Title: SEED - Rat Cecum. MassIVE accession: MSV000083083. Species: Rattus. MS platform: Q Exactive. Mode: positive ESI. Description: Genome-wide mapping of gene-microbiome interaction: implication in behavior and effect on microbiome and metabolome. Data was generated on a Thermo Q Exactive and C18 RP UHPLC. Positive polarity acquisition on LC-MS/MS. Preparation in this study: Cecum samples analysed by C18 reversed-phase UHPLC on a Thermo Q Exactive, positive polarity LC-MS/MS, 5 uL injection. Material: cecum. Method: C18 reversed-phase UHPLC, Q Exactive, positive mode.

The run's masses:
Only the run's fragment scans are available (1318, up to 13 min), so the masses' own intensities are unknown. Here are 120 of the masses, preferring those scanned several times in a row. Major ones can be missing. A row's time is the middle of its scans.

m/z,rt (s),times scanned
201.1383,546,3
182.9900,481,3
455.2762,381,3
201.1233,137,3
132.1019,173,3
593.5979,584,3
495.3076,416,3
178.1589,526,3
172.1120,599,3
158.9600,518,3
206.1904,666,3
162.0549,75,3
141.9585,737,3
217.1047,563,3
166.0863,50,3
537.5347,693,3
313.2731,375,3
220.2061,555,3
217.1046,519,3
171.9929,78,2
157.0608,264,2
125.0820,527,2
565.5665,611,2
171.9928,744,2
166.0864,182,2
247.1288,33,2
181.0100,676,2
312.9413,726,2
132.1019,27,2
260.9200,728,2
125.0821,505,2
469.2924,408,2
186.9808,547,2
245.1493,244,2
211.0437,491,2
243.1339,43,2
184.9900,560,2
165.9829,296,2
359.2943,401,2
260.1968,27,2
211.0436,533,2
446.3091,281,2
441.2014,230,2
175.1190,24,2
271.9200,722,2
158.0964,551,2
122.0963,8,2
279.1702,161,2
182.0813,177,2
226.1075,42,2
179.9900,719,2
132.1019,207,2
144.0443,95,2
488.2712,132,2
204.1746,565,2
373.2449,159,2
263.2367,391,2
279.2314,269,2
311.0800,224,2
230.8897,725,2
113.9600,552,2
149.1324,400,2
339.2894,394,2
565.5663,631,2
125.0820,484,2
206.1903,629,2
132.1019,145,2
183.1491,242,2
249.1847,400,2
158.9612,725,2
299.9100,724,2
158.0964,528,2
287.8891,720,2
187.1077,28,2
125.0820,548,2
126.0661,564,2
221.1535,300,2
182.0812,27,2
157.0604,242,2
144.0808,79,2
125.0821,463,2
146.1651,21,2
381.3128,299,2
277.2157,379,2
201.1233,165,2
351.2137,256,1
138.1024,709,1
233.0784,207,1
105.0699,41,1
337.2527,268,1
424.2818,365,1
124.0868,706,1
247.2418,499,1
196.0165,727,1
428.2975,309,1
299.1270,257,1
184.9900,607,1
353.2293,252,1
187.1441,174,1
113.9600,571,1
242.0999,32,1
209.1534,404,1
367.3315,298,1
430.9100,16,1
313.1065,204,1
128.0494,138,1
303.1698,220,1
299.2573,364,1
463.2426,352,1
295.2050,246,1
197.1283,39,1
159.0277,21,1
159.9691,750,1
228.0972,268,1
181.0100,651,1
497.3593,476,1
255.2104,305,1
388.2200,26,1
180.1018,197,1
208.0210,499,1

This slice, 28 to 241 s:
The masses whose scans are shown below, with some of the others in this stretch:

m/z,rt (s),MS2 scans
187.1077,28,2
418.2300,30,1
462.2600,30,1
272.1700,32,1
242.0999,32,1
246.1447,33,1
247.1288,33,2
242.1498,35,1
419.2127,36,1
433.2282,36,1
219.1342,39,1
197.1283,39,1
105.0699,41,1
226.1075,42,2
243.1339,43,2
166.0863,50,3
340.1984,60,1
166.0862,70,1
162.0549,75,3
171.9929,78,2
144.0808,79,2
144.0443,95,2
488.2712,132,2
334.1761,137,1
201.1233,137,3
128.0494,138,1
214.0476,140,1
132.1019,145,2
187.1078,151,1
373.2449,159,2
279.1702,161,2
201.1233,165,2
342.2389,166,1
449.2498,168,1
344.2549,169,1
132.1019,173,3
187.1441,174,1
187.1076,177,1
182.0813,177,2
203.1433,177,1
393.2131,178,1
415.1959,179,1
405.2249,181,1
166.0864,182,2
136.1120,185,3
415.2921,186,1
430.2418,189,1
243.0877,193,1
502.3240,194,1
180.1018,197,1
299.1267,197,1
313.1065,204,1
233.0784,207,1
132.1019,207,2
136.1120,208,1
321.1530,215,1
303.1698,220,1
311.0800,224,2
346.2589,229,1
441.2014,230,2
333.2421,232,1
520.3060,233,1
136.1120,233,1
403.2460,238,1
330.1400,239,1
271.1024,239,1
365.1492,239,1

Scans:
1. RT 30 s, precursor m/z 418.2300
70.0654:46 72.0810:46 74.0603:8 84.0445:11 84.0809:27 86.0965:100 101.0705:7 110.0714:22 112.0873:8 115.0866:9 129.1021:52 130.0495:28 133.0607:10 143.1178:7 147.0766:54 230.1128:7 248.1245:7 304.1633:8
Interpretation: C17H32N5O7+; most likely C17H31N5O7 as [M+H]+. No structure assigned. A better scan would help confirm this.
Chance of each structure for C17H31N5O7 [M+H]+: CC(C)CC(NC(=O)C(CCC(N)=O)NC(=O)C(N)CO)C(=O)NC(C)C(=O)O (in silico): 0.12 | other: 0.88
Peak assignments: 248.1245 C9H18N3O5+ | 230.1128 C9H16N3O4+ | 147.0766 C5H11N2O3+ | 143.1178 C7H15N2O+ | 133.0607 C4H9N2O3+ | 130.0495 C5H8NO3+ | 129.1021 C6H13N2O+ | 115.0866 C5H11N2O+ | 112.0873 C5H10N3+ | 110.0714 C5H8N3+ | 101.0705 C4H9N2O+ | 86.0965 C5H12N+ | 84.0809 C5H10N+ | 84.0445 C4H6NO+ | 74.0603 C3H8NO+ | 72.0810 C4H10N+ | 70.0654 C4H8N+

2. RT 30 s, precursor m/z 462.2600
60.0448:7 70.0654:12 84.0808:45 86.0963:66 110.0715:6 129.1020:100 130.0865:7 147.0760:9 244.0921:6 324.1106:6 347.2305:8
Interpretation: Candidate ion formulas, none certain: C24H36N3O6+, score 0.44. Small ions: 147.0760 C5H11N2O3+, 130.0865 C6H12NO2+, 129.1020 C6H13N2O+, 86.0963 C5H12N+, 84.0808 C5H10N+, 70.0654 C4H8N+, 60.0448 C2H6NO+. Possible markers: 86.0963 (leucine or isoleucine immonium), 84.0808 (lysine or pipecolate immonium).

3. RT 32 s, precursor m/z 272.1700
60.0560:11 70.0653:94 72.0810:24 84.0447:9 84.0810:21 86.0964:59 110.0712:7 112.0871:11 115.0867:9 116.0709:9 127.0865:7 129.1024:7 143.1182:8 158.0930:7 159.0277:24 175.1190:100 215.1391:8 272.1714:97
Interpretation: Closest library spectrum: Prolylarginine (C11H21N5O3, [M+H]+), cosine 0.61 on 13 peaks; too weak to name it. Small ions: 143.1182 C7H15N2O+, 129.1024 C6H13N2O+, 127.0865 C6H11N2O+, 116.0709 C5H10NO2+, 115.0867 C5H11N2O+, 112.0871 C5H10N3+, 110.0712 C5H8N3+, 84.0810 C5H10N+, 84.0447 C4H6NO+, 72.0810 C4H10N+, 70.0653 C4H8N+. Possible markers: 84.0810 (lysine or pipecolate immonium), 70.0653 (proline immonium).

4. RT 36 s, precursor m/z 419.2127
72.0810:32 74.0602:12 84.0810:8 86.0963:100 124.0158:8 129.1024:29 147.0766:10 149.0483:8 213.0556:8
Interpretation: Small ions: 147.0766 C5H11N2O3+, 129.1024 C6H13N2O+, 86.0963 C5H12N+, 84.0810 C5H10N+, 74.0602 C3H8NO+, 72.0810 C4H10N+. Possible markers: 86.0963 (leucine or isoleucine immonium).

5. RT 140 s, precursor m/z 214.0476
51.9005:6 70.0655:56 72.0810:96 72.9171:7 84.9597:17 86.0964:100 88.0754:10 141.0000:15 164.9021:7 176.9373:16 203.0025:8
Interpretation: Tentative composition C10H9NNaO3+. This ion alone may not settle the call. Much of the strong signal is not assigned to this ion.

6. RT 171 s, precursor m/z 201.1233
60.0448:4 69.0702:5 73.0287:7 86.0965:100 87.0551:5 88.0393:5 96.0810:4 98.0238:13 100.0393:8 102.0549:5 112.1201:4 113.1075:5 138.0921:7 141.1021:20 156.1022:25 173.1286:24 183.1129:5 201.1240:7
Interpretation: Ion formula C9H17N2O3+; adduct and structure open.
Peak assignments: 201.1240 C9H17N2O3+ (precursor) | 183.1129 C9H15N2O2+ loss of H2O | 173.1286 C8H17N2O2+ loss of CO | 156.1022 C8H14NO2+ loss of CH3NO | 141.1021 C7H13N2O+ loss of C2H4O2 | 138.0921 C8H12NO+ loss of CH5NO2 | 113.1075 C6H13N2+ loss of C3H4O3 | 102.0549 C4H8NO2+ loss of C5H9NO | 100.0393 C4H6NO2+ | 98.0238 C4H4NO2+ | 96.0810 C6H10N+ | 88.0393 C3H6NO2+ | 87.0551 C3H7N2O+ | 86.0965 C5H12N+ | 73.0287 C3H5O2+ | 69.0702 C5H9+ | 60.0448 C2H6NO+

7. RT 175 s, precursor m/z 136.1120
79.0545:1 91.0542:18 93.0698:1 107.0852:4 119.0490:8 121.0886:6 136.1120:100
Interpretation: Ion formula C9H14N+; adduct and structure open.
Peak assignments: 136.1120 C9H14N+ (precursor) | 121.0886 C8H11N+• | 107.0852 C8H11+ loss of CH3N | 93.0698 C7H9+ loss of C2H5N | 91.0542 C7H7+ loss of C2H7N | 79.0545 C6H7+ loss of C3H7N

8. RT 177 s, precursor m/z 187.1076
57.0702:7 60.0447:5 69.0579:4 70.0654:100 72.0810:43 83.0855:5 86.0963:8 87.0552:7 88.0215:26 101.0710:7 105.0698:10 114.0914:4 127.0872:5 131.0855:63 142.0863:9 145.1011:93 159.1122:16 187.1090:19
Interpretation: C8H15N2O3+; most likely C8H14N2O3 as [M+H]+. No structure assigned.

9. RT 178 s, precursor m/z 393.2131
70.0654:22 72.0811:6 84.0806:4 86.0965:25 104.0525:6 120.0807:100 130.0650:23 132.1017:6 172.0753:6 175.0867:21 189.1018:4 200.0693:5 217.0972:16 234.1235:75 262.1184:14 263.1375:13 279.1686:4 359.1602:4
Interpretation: [M+H]+ of C19H28N4O5; a weak lead is Asn-Phe-Leu, CC(C)CC(NC(=O)C(Cc1ccccc1)NC(=O)C(N)CC(N)=O)C(=O)O or something close to it. Likely class: Polypeptides.
Chance of each structure for C19H28N4O5 [M+H]+: Asn-Phe-Leu, CC(C)CC(NC(=O)C(Cc1ccccc1)NC(=O)C(N)CC(N)=O)C(=O)O: 0.32 | Asn-Phe-Ile, CCC(C)C(NC(=O)C(Cc1ccccc1)NC(=O)C(N)CC(N)=O)C(=O)O: 0.09 | other: 0.59
Peak assignments: 262.1184 C13H16N3O3+ | 234.1235 C12H16N3O2+ | 217.0972 C12H13N2O2+ | 175.0867 C10H11N2O+ | 172.0753 C11H10NO+ | 132.1017 C6H14NO2+ | 130.0650 C9H8N+ | 120.0807 C8H10N+ | 86.0965 C5H12N+ | 72.0811 C4H10N+ | 70.0654 C4H8N+

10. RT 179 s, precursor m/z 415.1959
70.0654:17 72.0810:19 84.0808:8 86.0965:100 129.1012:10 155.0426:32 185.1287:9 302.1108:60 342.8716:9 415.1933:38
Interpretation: Elutes with scan 9, and the two masses fit one molecule, C19H28N4O5, as [M+H]+ there and [M+Na]+ here. The ion is then C19H28N4NaO5+.
Peak assignments: 415.1933 C19H28N4NaO5+ (precursor) | 302.1108 C13H17N3NaO4+ | 185.1287 C9H17N2O2+ | 155.0426 C4H8N2NaO3+ | 129.1012 C6H13N2O+ | 86.0965 C5H12N+ | 84.0808 C5H10N+ | 72.0810 C4H10N+ | 70.0654 C4H8N+

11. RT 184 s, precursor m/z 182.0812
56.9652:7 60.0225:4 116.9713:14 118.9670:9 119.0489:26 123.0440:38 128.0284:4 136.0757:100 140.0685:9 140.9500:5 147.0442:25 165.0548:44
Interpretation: Neutral formula C9H11NO3 ([M+H]+); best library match Tyrosine, SMILES NC(Cc1ccc(O)cc1)C(=O)O. Isomers are not excluded.
Peak assignments: 165.0548 C9H9O3+ loss of NH3 | 147.0442 C9H7O2+ loss of H2O + NH3 | 136.0757 C8H10NO+ loss of CH2O2 | 123.0440 C7H7O2+ loss of C2H5NO | 119.0489 C8H7O+ loss of CH5NO2

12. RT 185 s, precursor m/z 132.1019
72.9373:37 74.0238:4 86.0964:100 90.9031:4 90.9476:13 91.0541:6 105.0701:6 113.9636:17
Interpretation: C6H14NO2+; most likely C6H13NO2 as [M+H]+. No structure assigned.
Chance of each structure for C6H13NO2 [M+H]+: Isoleucine, CCC(C)C(N)C(=O)O: 0.50 | Leucine, CC(C)CC(N)C(=O)O: 0.06 | other: 0.44
Peak assignments: 86.0964 C5H12N+ loss of CH2O2

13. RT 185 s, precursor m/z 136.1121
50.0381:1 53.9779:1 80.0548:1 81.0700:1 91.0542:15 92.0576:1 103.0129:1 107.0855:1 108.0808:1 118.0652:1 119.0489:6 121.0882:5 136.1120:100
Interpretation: Ion formula C9H14N+; adduct and structure open.
Peak assignments: 136.1120 C9H14N+ (precursor) | 121.0882 C8H11N+• | 108.0808 C7H10N+ loss of C2H4 | 107.0855 C8H11+ loss of CH3N | 91.0542 C7H7+ loss of C2H7N | 81.0700 C6H9+ loss of C3H5N

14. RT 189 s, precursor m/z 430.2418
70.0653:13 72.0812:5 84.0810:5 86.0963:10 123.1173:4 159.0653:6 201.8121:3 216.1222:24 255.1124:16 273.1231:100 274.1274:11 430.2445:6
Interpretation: Tentative composition C21H36NO8+. A better scan would help confirm this.

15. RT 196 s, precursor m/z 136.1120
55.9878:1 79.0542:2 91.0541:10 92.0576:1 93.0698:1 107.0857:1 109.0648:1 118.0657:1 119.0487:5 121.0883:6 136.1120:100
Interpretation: Ion formula C9H14N+; adduct and structure open.
Peak assignments: 136.1120 C9H14N+ (precursor) | 121.0883 C8H11N+• | 107.0857 C8H11+ loss of CH3N | 93.0698 C7H9+ loss of C2H5N | 91.0541 C7H7+ loss of C2H7N | 79.0542 C6H7+ loss of C3H7N

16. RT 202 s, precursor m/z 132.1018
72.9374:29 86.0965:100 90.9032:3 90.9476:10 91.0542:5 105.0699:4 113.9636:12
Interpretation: C6H14NO2+; most likely C6H13NO2 as [M+H]+. No structure assigned. Likely class: Carboxylic acids and derivatives.
Chance of each structure for C6H13NO2 [M+H]+: Isoleucine, CCC(C)C(N)C(=O)O: 0.50 | Leucine, CC(C)CC(N)C(=O)O: 0.06 | other: 0.44
Peak assignments: 86.0965 C5H12N+ loss of CH2O2

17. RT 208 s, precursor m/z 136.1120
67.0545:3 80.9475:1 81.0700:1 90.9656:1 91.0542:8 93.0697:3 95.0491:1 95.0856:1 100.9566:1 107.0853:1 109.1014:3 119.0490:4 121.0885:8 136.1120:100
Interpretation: Ion formula C9H14N+; adduct and structure open.
Peak assignments: 136.1120 C9H14N+ (precursor) | 121.0885 C8H11N+• | 109.1014 C8H13+ loss of HCN | 107.0853 C8H11+ loss of CH3N | 95.0856 C7H11+ loss of C2H3N | 93.0697 C7H9+ loss of C2H5N | 91.0542 C7H7+ loss of C2H7N | 81.0700 C6H9+ loss of C3H5N | 67.0545 C5H7+ loss of C4H7N

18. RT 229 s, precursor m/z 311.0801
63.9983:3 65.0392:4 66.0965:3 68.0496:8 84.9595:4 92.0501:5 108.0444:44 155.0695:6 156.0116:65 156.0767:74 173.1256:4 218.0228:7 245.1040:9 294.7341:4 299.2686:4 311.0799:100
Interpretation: [M+H]+ of Sulfadimethoxine (C12H14N4O4S); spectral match. COc1cc(NS(=O)(=O)c2ccc(N)cc2)nc(OC)n1 The isomer Sulfadoxine (COc1ncnc(NS(=O)(=O)c2ccc(N)cc2)c1OC) fits about as well. Belongs to Benzenoids > Benzene and substituted derivatives.
Peak assignments: 311.0799 C12H15N4O4S+ (precursor) | 245.1040 C12H13N4O2+ loss of H2O2S | 218.0228 C6H8N3O4S+ loss of C6H7N | 156.0767 C6H10N3O2+ | 156.0116 C6H6NO2S+ | 155.0695 C8H11O3+ | 108.0444 C6H6NO+ | 92.0501 C6H6N+ | 65.0392 C5H5+

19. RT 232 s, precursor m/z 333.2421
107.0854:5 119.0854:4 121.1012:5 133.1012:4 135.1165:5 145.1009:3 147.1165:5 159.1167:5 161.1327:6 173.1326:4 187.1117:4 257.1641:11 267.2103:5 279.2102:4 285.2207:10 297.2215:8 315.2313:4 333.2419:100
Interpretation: Ion formula C21H33O3+; adduct and structure open. Likely class: Steroids and steroid derivatives.
Peak assignments: 333.2419 C21H33O3+ (precursor) | 315.2313 C21H31O2+ loss of H2O | 297.2215 C21H29O+ loss of 2 H2O | 285.2207 C20H29O+ loss of CH4O2 | 279.2102 C21H27+ loss of 3 H2O | 267.2103 C20H27+ | 187.1117 C13H15O+ | 173.1326 C13H17+ | 161.1327 C12H17+ | 159.1167 C12H15+ | 147.1165 C11H15+ | 145.1009 C11H13+ | 135.1165 C10H15+ | 133.1012 C10H13+ | 121.1012 C9H13+ | 119.0854 C9H11+ | 107.0854 C8H11+

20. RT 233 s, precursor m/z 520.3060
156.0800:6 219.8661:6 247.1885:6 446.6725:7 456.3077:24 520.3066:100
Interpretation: Tentative composition C27H47NNaO5S+.
Peak assignments: 520.3066 C27H47NNaO5S+ (precursor) | 456.3077 C26H43NNaO4+ loss of CH4OS | 156.0800 C11H10N+

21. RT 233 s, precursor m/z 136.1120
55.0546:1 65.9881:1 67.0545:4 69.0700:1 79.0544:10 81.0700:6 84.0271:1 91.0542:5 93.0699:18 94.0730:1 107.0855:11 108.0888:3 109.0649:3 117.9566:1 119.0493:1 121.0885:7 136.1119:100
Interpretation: Ion formula C9H14N+; adduct and structure open.
Peak assignments: 136.1119 C9H14N+ (precursor) | 121.0885 C8H11N+• | 107.0855 C8H11+ loss of CH3N | 93.0699 C7H9+ loss of C2H5N | 91.0542 C7H7+ loss of C2H7N | 81.0700 C6H9+ loss of C3H5N | 79.0544 C6H7+ loss of C3H7N | 69.0700 C5H9+ loss of C4H5N | 67.0545 C5H7+ loss of C4H7N | 55.0546 C4H7+ loss of C5H7N

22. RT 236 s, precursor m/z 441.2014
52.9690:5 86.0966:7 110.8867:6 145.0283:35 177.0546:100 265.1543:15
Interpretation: Diferuloyl putrescine, COc1cc(C=CC(=O)NCCCCNC(=O)C=Cc2ccc(O)c(OC)c2)ccc1O; C24H28N2O6, [M+H]+. No standard was run.
Chance of each structure for C24H28N2O6 [M+H]+: Diferuloyl putrescine, COc1cc(C=CC(=O)NCCCCNC(=O)C=Cc2ccc(O)c(OC)c2)ccc1O: 0.94 | other: 0.06
Peak assignments: 265.1543 C14H21N2O3+ | 177.0546 C10H9O3+ feruloyl acylium | 145.0283 C9H5O2+ | 86.0966 C5H12N+

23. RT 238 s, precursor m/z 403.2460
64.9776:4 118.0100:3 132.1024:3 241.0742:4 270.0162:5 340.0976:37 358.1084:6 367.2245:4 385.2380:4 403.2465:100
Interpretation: Ion formula C24H35O5+; adduct and structure open. A better scan would help confirm this.

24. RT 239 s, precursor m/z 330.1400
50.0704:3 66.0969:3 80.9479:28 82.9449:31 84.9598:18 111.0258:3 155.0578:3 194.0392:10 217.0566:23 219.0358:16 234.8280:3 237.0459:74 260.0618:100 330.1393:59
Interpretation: Ion formula C12H20N5O6+; adduct and structure open. This ion alone may not settle the call.

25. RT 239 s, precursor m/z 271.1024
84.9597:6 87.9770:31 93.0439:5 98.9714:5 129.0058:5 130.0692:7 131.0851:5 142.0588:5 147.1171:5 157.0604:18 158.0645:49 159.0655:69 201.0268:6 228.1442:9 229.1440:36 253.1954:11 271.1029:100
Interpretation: Small ions: 157.0604 C6H9N2O3+.

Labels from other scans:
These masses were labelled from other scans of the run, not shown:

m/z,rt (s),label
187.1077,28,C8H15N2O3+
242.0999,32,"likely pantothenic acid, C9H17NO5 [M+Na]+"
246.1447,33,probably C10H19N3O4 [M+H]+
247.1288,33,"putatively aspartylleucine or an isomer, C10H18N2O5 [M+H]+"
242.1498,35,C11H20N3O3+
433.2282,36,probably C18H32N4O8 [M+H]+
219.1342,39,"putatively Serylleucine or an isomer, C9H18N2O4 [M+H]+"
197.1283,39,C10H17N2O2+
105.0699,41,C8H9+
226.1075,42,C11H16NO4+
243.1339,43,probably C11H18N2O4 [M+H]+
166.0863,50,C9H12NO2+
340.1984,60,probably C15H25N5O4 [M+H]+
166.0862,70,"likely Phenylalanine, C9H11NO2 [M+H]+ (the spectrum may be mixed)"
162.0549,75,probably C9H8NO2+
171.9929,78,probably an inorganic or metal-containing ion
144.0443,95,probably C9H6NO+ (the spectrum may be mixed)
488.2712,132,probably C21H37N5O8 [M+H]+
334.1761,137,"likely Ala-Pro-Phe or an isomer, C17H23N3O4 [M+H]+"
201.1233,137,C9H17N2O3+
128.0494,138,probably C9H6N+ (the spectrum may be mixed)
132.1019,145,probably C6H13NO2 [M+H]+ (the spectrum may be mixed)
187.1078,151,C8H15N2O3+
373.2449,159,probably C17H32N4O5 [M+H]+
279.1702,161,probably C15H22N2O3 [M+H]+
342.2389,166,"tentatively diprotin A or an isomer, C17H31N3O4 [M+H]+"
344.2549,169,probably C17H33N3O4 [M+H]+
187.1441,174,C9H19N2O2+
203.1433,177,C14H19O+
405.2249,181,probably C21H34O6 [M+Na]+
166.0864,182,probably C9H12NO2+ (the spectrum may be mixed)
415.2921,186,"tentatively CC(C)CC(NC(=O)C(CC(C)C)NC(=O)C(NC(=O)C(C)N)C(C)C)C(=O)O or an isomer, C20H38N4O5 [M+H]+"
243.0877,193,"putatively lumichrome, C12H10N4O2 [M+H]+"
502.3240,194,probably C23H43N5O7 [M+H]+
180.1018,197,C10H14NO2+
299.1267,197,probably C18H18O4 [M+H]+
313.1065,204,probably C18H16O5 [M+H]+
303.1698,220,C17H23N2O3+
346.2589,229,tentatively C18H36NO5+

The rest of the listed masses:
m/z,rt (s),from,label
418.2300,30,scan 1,probably C17H31N5O7 [M+H]+
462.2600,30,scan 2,unlabelled
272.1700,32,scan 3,unlabelled
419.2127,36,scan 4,unlabelled
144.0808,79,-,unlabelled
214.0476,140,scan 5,tentatively C10H9NNaO3+ (the spectrum may be mixed)
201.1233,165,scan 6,C9H17N2O3+
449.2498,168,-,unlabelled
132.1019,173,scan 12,probably C6H13NO2 [M+H]+
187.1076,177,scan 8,probably C8H14N2O3 [M+H]+
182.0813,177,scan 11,"putatively Tyrosine, C9H11NO3 [M+H]+"
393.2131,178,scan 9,"tentatively Asn-Phe-Leu or an isomer, C19H28N4O5 [M+H]+"
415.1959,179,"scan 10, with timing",probably [M+Na]+ of the molecule that gives 393.2131 (tentatively Asn-Phe-Leu or an isomer)
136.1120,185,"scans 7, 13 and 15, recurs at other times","C9H14N+ (perhaps background, or a peak's tail)"
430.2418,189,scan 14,tentatively C21H36NO8+
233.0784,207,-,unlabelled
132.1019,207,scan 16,probably C6H13NO2 [M+H]+
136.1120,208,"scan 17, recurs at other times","C9H14N+ (perhaps background, or a peak's tail)"
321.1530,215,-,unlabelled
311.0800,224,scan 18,"putatively Sulfadimethoxine or an isomer, C12H14N4O4S [M+H]+, often an added standard"
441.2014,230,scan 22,"Diferuloyl putrescine, C24H28N2O6 [M+H]+"
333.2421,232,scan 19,C21H33O3+
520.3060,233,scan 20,tentatively C27H47NNaO5S+
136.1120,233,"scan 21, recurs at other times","C9H14N+ (perhaps background, or a peak's tail)"
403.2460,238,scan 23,probably C24H35O5+
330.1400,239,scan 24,probably C12H20N5O6+
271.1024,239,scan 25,unlabelled
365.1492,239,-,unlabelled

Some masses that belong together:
- At 178 s, 2 masses probably come from one molecule, tentatively Asn-Phe-Leu or an isomer (C19H28N4O5): 393.2131 [M+H]+ and 415.1959 [M+Na]+.